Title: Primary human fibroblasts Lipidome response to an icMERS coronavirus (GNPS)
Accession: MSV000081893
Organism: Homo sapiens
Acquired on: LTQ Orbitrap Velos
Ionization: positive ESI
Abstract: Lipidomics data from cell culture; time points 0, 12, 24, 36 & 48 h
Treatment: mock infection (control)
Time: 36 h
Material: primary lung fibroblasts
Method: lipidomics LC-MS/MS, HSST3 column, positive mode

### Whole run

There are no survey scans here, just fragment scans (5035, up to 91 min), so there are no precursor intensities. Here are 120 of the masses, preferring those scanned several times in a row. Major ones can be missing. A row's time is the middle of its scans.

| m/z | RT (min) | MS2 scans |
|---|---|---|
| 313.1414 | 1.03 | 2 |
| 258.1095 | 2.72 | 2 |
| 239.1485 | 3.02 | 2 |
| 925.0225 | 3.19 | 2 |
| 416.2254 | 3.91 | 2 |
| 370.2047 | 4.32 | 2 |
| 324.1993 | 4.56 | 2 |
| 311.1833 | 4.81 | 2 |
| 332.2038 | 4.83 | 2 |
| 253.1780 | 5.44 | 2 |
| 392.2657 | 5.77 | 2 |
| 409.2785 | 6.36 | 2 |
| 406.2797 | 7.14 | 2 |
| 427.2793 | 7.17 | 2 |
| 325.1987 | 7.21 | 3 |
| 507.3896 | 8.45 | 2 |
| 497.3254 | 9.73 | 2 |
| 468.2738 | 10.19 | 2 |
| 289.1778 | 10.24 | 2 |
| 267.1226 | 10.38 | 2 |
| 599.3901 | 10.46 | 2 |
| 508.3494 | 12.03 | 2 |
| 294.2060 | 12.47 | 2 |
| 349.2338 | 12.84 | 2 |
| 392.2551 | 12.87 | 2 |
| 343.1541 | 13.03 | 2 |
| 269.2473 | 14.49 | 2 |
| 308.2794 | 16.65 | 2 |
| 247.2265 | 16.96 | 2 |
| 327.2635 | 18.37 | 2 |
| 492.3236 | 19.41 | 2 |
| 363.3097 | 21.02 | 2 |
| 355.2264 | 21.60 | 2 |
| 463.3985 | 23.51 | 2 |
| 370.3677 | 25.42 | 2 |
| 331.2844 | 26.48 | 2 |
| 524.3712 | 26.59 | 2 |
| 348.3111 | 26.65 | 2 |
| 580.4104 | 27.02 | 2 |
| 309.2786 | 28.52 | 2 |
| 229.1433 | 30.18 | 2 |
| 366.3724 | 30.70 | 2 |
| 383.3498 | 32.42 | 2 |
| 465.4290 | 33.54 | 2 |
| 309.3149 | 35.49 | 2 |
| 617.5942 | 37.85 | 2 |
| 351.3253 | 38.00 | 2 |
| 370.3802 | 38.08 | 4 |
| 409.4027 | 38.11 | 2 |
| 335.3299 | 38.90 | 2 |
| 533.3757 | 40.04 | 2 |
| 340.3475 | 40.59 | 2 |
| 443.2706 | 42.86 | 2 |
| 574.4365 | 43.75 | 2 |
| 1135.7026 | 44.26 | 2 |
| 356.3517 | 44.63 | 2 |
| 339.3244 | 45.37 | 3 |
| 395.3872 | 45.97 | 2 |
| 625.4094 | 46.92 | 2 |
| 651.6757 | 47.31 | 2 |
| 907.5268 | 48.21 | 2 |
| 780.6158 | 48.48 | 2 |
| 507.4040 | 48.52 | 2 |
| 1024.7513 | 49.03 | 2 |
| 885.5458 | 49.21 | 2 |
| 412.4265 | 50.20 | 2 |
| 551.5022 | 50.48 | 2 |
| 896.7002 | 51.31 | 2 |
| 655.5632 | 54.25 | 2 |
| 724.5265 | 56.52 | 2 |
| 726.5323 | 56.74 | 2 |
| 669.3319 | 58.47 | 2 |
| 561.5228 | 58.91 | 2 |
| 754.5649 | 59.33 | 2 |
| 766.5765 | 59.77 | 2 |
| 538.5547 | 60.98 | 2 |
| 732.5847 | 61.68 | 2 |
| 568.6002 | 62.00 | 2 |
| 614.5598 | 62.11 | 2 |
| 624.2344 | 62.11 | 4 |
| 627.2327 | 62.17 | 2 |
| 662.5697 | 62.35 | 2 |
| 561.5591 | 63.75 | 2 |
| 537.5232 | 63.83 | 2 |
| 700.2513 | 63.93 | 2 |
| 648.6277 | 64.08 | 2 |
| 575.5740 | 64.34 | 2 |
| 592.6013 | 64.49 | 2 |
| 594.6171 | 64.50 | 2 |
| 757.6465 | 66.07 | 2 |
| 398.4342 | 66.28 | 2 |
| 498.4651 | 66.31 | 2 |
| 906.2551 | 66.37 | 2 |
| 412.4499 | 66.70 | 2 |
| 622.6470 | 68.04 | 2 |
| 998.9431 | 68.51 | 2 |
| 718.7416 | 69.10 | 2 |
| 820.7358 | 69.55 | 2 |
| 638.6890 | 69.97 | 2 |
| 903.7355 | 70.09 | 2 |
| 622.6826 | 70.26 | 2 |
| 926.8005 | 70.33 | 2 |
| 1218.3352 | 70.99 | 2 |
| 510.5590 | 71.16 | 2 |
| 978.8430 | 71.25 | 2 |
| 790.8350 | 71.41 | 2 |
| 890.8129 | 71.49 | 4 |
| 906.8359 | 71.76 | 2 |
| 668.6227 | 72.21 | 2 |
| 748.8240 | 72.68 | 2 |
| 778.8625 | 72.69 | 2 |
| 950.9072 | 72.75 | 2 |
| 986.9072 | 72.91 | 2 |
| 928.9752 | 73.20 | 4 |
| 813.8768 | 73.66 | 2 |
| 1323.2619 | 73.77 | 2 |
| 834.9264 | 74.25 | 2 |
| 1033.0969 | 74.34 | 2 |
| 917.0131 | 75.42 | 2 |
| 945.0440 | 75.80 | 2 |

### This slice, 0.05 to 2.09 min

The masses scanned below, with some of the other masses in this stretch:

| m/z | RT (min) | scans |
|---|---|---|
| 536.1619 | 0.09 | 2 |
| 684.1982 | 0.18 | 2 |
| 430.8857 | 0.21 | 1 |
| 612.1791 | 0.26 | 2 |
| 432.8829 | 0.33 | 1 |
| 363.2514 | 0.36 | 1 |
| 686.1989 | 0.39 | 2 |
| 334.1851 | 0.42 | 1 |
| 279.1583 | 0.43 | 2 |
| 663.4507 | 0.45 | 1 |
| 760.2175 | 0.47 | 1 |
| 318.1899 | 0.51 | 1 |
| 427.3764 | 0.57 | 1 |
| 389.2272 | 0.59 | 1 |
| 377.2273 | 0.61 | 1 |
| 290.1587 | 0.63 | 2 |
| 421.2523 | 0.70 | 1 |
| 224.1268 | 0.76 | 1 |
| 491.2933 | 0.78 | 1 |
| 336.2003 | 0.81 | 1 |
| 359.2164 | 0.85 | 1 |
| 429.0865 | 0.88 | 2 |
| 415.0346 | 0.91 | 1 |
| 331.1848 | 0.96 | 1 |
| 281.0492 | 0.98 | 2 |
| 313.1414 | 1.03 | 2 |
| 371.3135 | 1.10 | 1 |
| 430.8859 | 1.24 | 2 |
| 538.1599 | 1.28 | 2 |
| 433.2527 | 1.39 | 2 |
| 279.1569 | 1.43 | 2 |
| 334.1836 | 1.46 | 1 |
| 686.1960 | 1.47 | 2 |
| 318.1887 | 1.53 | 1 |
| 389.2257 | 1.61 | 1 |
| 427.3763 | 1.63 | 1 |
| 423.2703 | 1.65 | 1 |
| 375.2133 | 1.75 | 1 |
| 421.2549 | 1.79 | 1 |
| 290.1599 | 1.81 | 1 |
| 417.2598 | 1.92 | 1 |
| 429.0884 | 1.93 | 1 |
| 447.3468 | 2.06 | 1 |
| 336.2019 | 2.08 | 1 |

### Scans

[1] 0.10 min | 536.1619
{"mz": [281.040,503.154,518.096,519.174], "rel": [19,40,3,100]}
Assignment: Likely siloxane background ion. This scan alone may not settle the call.

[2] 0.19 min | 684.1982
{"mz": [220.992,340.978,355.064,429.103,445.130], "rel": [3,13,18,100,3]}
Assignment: Likely siloxane background ion. This scan alone may not settle the call.

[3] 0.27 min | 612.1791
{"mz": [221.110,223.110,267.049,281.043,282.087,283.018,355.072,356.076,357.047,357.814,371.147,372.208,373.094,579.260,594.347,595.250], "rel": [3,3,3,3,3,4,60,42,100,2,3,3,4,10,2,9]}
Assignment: Likely siloxane background ion. This scan alone may not settle the call.

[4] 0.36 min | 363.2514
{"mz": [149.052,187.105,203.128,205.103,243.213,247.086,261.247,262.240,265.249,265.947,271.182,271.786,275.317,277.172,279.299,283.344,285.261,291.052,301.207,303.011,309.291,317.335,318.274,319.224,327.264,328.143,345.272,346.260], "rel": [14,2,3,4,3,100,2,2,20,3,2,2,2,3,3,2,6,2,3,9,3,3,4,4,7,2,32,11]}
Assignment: Ion formula probably C22H35O4+. This scan alone may not settle the call. Much of the strong signal is not assigned to this ion.

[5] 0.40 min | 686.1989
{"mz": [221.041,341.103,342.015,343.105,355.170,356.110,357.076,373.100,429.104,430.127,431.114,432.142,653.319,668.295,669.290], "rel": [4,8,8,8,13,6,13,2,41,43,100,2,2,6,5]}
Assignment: Likely siloxane background ion. This scan alone may not settle the call.

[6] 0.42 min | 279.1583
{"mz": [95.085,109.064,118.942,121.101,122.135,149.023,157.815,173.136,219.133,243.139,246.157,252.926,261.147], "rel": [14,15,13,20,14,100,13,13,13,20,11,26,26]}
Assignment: C16H23O4+; most likely C16H22O4 as [M+H]+. No structure assigned.
Peaks:
- 95.085 C7H11+
- 109.064 C7H9O+
- 121.101 C9H13+
- 149.023 C8H5O3+
- 243.139 C16H19O2+ loss of 2 H2O
- 261.147 C16H21O3+ loss of H2O

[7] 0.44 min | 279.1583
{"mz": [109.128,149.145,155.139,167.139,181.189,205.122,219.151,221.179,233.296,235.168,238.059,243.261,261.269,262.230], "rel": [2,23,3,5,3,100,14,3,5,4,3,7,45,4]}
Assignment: C16H23O4+; most likely C16H22O4 as [M+H]+. No structure assigned.
Peaks:
- 205.122 C13H17O2+ loss of C3H6O2

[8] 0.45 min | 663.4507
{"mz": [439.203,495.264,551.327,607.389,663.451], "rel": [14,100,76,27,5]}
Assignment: Likely Tris(2,4-di-tert-butylphenyl)phosphate, CC(C)(C)c1ccc(OP(=O)(Oc2ccc(C(C)(C)C)cc2C(C)(C)C)Oc2ccc(C(C)(C)C)cc2C(C)(C)C)c(C(C)(C)C)c1 or a close isomer (C42H63O4P, [M+H]+).
Chance of each structure for C42H63O4P [M+H]+:
- Tris(2,4-di-tert-butylphenyl)phosphate, CC(C)(C)c1ccc(OP(=O)(Oc2ccc(C(C)(C)C)cc2C(C)(C)C)Oc2ccc(C(C)(C)C)cc2C(C)(C)C)c(C(C)(C)C)c1, p=40%
- tris(3,5-ditert-butylphenyl) phosphate, CC(C)(C)c1cc(OP(=O)(Oc2cc(C(C)(C)C)cc(C(C)(C)C)c2)Oc2cc(C(C)(C)C)cc(C(C)(C)C)c2)cc(C(C)(C)C)c1, p=4%
- something else, p=56%
Peaks:
- 439.203 C26H32O4P+
- 495.264 C30H40O4P+
- 551.327 C34H48O4P+
- 607.389 C38H56O4P+ loss of C4H8
- 663.451 precursor

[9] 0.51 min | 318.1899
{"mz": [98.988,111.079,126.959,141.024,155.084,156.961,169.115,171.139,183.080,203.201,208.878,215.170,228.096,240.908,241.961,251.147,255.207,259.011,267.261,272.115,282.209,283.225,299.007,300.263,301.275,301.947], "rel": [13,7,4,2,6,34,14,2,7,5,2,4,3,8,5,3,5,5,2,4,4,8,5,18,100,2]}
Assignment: Ion formula C15H28NO6+; adduct and structure open. This scan alone may not settle the call. Much of the strong signal is not assigned to this ion.

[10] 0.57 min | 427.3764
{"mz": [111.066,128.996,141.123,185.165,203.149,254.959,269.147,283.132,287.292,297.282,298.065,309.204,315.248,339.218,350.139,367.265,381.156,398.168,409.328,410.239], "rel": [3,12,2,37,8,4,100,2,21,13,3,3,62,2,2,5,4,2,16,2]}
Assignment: Ion formula probably C26H51O4+. This scan alone may not settle the call. Much of the strong signal is not assigned to this ion.

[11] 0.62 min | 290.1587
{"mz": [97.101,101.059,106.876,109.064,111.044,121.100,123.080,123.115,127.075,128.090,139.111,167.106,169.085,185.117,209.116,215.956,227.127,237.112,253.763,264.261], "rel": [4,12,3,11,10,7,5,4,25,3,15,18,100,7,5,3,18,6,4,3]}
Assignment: C13H24NO6+; most likely C13H20O6 as [M+NH4]+. No structure assigned.
Chance of each structure for C13H20O6 [M+NH4]+:
- 6,8-dioxotridecanedioic acid, O=C(O)CCCCC(=O)CC(=O)CCCCC(=O)O, p=5%
- CCC1CC(=O)OC(C)CC(=O)OC(C)CC(=O)O1, p=3%
- CC(C)(CC(=O)CC(=O)CC(C)(C)C(=O)O)C(=O)O (in silico), p=3%
- something else, p=89%
Peaks:
- 101.059 C5H9O2+
- 109.064 C7H9O+
- 111.044 C6H7O2+
- 121.100 C9H13+
- 123.080 C8H11O+
- 127.075 C7H11O2+
- 139.111 C9H15O+
- 167.106 C10H15O2+
- 169.085 C9H13O3+
- 185.117 C10H17O3+
- 209.116 C12H17O3+
- 227.127 C12H19O4+ loss of CH5NO2
- 237.112 C13H17O4+ loss of 2 H2O + NH3

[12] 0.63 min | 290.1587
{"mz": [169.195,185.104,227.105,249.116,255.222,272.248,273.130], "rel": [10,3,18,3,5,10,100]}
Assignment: Ion formula C13H24NO6+; adduct and structure open. This scan alone may not settle the call.

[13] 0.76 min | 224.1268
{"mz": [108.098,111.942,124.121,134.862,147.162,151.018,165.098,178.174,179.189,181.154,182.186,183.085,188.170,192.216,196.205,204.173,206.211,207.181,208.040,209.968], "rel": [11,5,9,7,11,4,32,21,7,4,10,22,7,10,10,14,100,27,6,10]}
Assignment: Ion formula probably C12H18NO3+. This scan alone may not settle the call. Much of the strong signal is not assigned to this ion.

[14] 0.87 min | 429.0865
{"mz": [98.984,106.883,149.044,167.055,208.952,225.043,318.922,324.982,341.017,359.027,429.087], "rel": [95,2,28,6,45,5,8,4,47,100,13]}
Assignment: Likely siloxane background ion.

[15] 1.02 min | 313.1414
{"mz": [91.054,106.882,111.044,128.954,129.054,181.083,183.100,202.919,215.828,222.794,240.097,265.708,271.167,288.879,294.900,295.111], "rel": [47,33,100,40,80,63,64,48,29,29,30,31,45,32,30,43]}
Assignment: Ion formula probably C19H21O4+. This spectrum alone may not be enough to confirm it.

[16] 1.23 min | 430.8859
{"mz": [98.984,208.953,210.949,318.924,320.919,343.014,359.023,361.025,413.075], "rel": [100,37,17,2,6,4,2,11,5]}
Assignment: Likely inorganic or metal-containing ion.

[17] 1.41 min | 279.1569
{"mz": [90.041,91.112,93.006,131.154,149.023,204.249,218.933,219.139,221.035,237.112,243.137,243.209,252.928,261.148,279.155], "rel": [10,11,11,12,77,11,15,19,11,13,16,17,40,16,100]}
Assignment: C16H23O4+; most likely C16H22O4 as [M+H]+. No structure assigned. Likely class: Benzene and substituted derivatives. This scan alone may not settle the call.
Peaks:
- 149.023 C8H5O3+
- 219.139 C14H19O2+ loss of C2H4O2
- 237.112 C13H17O4+ loss of C3H6
- 243.137 C16H19O2+ loss of 2 H2O
- 261.148 C16H21O3+ loss of H2O

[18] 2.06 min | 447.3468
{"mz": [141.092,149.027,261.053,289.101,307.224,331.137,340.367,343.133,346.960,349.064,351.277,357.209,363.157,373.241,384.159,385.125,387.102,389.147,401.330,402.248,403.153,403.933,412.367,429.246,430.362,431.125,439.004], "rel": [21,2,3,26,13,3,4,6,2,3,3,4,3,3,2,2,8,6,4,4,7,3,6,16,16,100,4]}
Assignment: Ion formula probably C28H47O4+. Much of the strong signal is not assigned to this ion.

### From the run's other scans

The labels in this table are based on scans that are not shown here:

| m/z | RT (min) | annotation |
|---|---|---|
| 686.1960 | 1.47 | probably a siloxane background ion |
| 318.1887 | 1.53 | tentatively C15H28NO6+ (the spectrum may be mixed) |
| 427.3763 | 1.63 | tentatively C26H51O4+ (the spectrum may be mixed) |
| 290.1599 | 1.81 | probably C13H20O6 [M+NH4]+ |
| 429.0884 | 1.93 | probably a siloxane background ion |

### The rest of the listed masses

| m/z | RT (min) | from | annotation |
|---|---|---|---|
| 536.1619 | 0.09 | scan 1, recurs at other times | probably a siloxane background ion (perhaps background, or a peak's tail) |
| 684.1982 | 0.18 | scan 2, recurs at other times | probably a siloxane background ion (perhaps background, or a peak's tail) |
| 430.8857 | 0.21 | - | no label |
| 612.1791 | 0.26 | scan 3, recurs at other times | probably a siloxane background ion (perhaps background, or a peak's tail) |
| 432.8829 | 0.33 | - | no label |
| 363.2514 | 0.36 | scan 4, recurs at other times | tentatively C22H35O4+ (the spectrum may be mixed) (perhaps background, or a peak's tail) |
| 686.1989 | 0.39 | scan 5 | probably a siloxane background ion |
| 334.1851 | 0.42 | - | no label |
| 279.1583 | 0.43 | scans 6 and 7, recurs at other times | probably C16H22O4 [M+H]+ (perhaps background, or a peak's tail) |
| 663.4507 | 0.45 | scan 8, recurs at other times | likely Tris(2,4-di-tert-butylphenyl)phosphate or an isomer, C42H63O4P [M+H]+, usually a lab contaminant (perhaps background, or a peak's tail) |
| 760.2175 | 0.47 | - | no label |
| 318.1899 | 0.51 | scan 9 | probably C15H28NO6+ (the spectrum may be mixed) |
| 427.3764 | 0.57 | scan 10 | tentatively C26H51O4+ (the spectrum may be mixed) |
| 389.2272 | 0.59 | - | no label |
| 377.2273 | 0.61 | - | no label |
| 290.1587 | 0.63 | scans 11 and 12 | probably C13H20O6 [M+NH4]+ |
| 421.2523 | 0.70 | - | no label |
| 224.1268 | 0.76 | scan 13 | tentatively C12H18NO3+ (the spectrum may be mixed) |
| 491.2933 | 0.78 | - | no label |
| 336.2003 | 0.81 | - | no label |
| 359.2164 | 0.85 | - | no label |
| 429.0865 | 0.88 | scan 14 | probably a siloxane background ion |
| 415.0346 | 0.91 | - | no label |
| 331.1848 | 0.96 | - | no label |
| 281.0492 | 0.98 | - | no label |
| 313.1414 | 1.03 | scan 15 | tentatively C19H21O4+ |
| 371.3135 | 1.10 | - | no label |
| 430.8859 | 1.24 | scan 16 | probably an inorganic or metal-containing ion |
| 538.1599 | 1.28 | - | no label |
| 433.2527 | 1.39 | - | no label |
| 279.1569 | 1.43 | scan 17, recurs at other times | probably C16H22O4 [M+H]+ (perhaps background, or a peak's tail) |
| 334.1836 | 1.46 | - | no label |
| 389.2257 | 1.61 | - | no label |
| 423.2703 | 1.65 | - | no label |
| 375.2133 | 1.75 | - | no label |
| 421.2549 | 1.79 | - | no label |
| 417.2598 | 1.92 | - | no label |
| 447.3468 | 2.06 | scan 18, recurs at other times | tentatively C28H47O4+ (the spectrum may be mixed) (perhaps background, or a peak's tail) |
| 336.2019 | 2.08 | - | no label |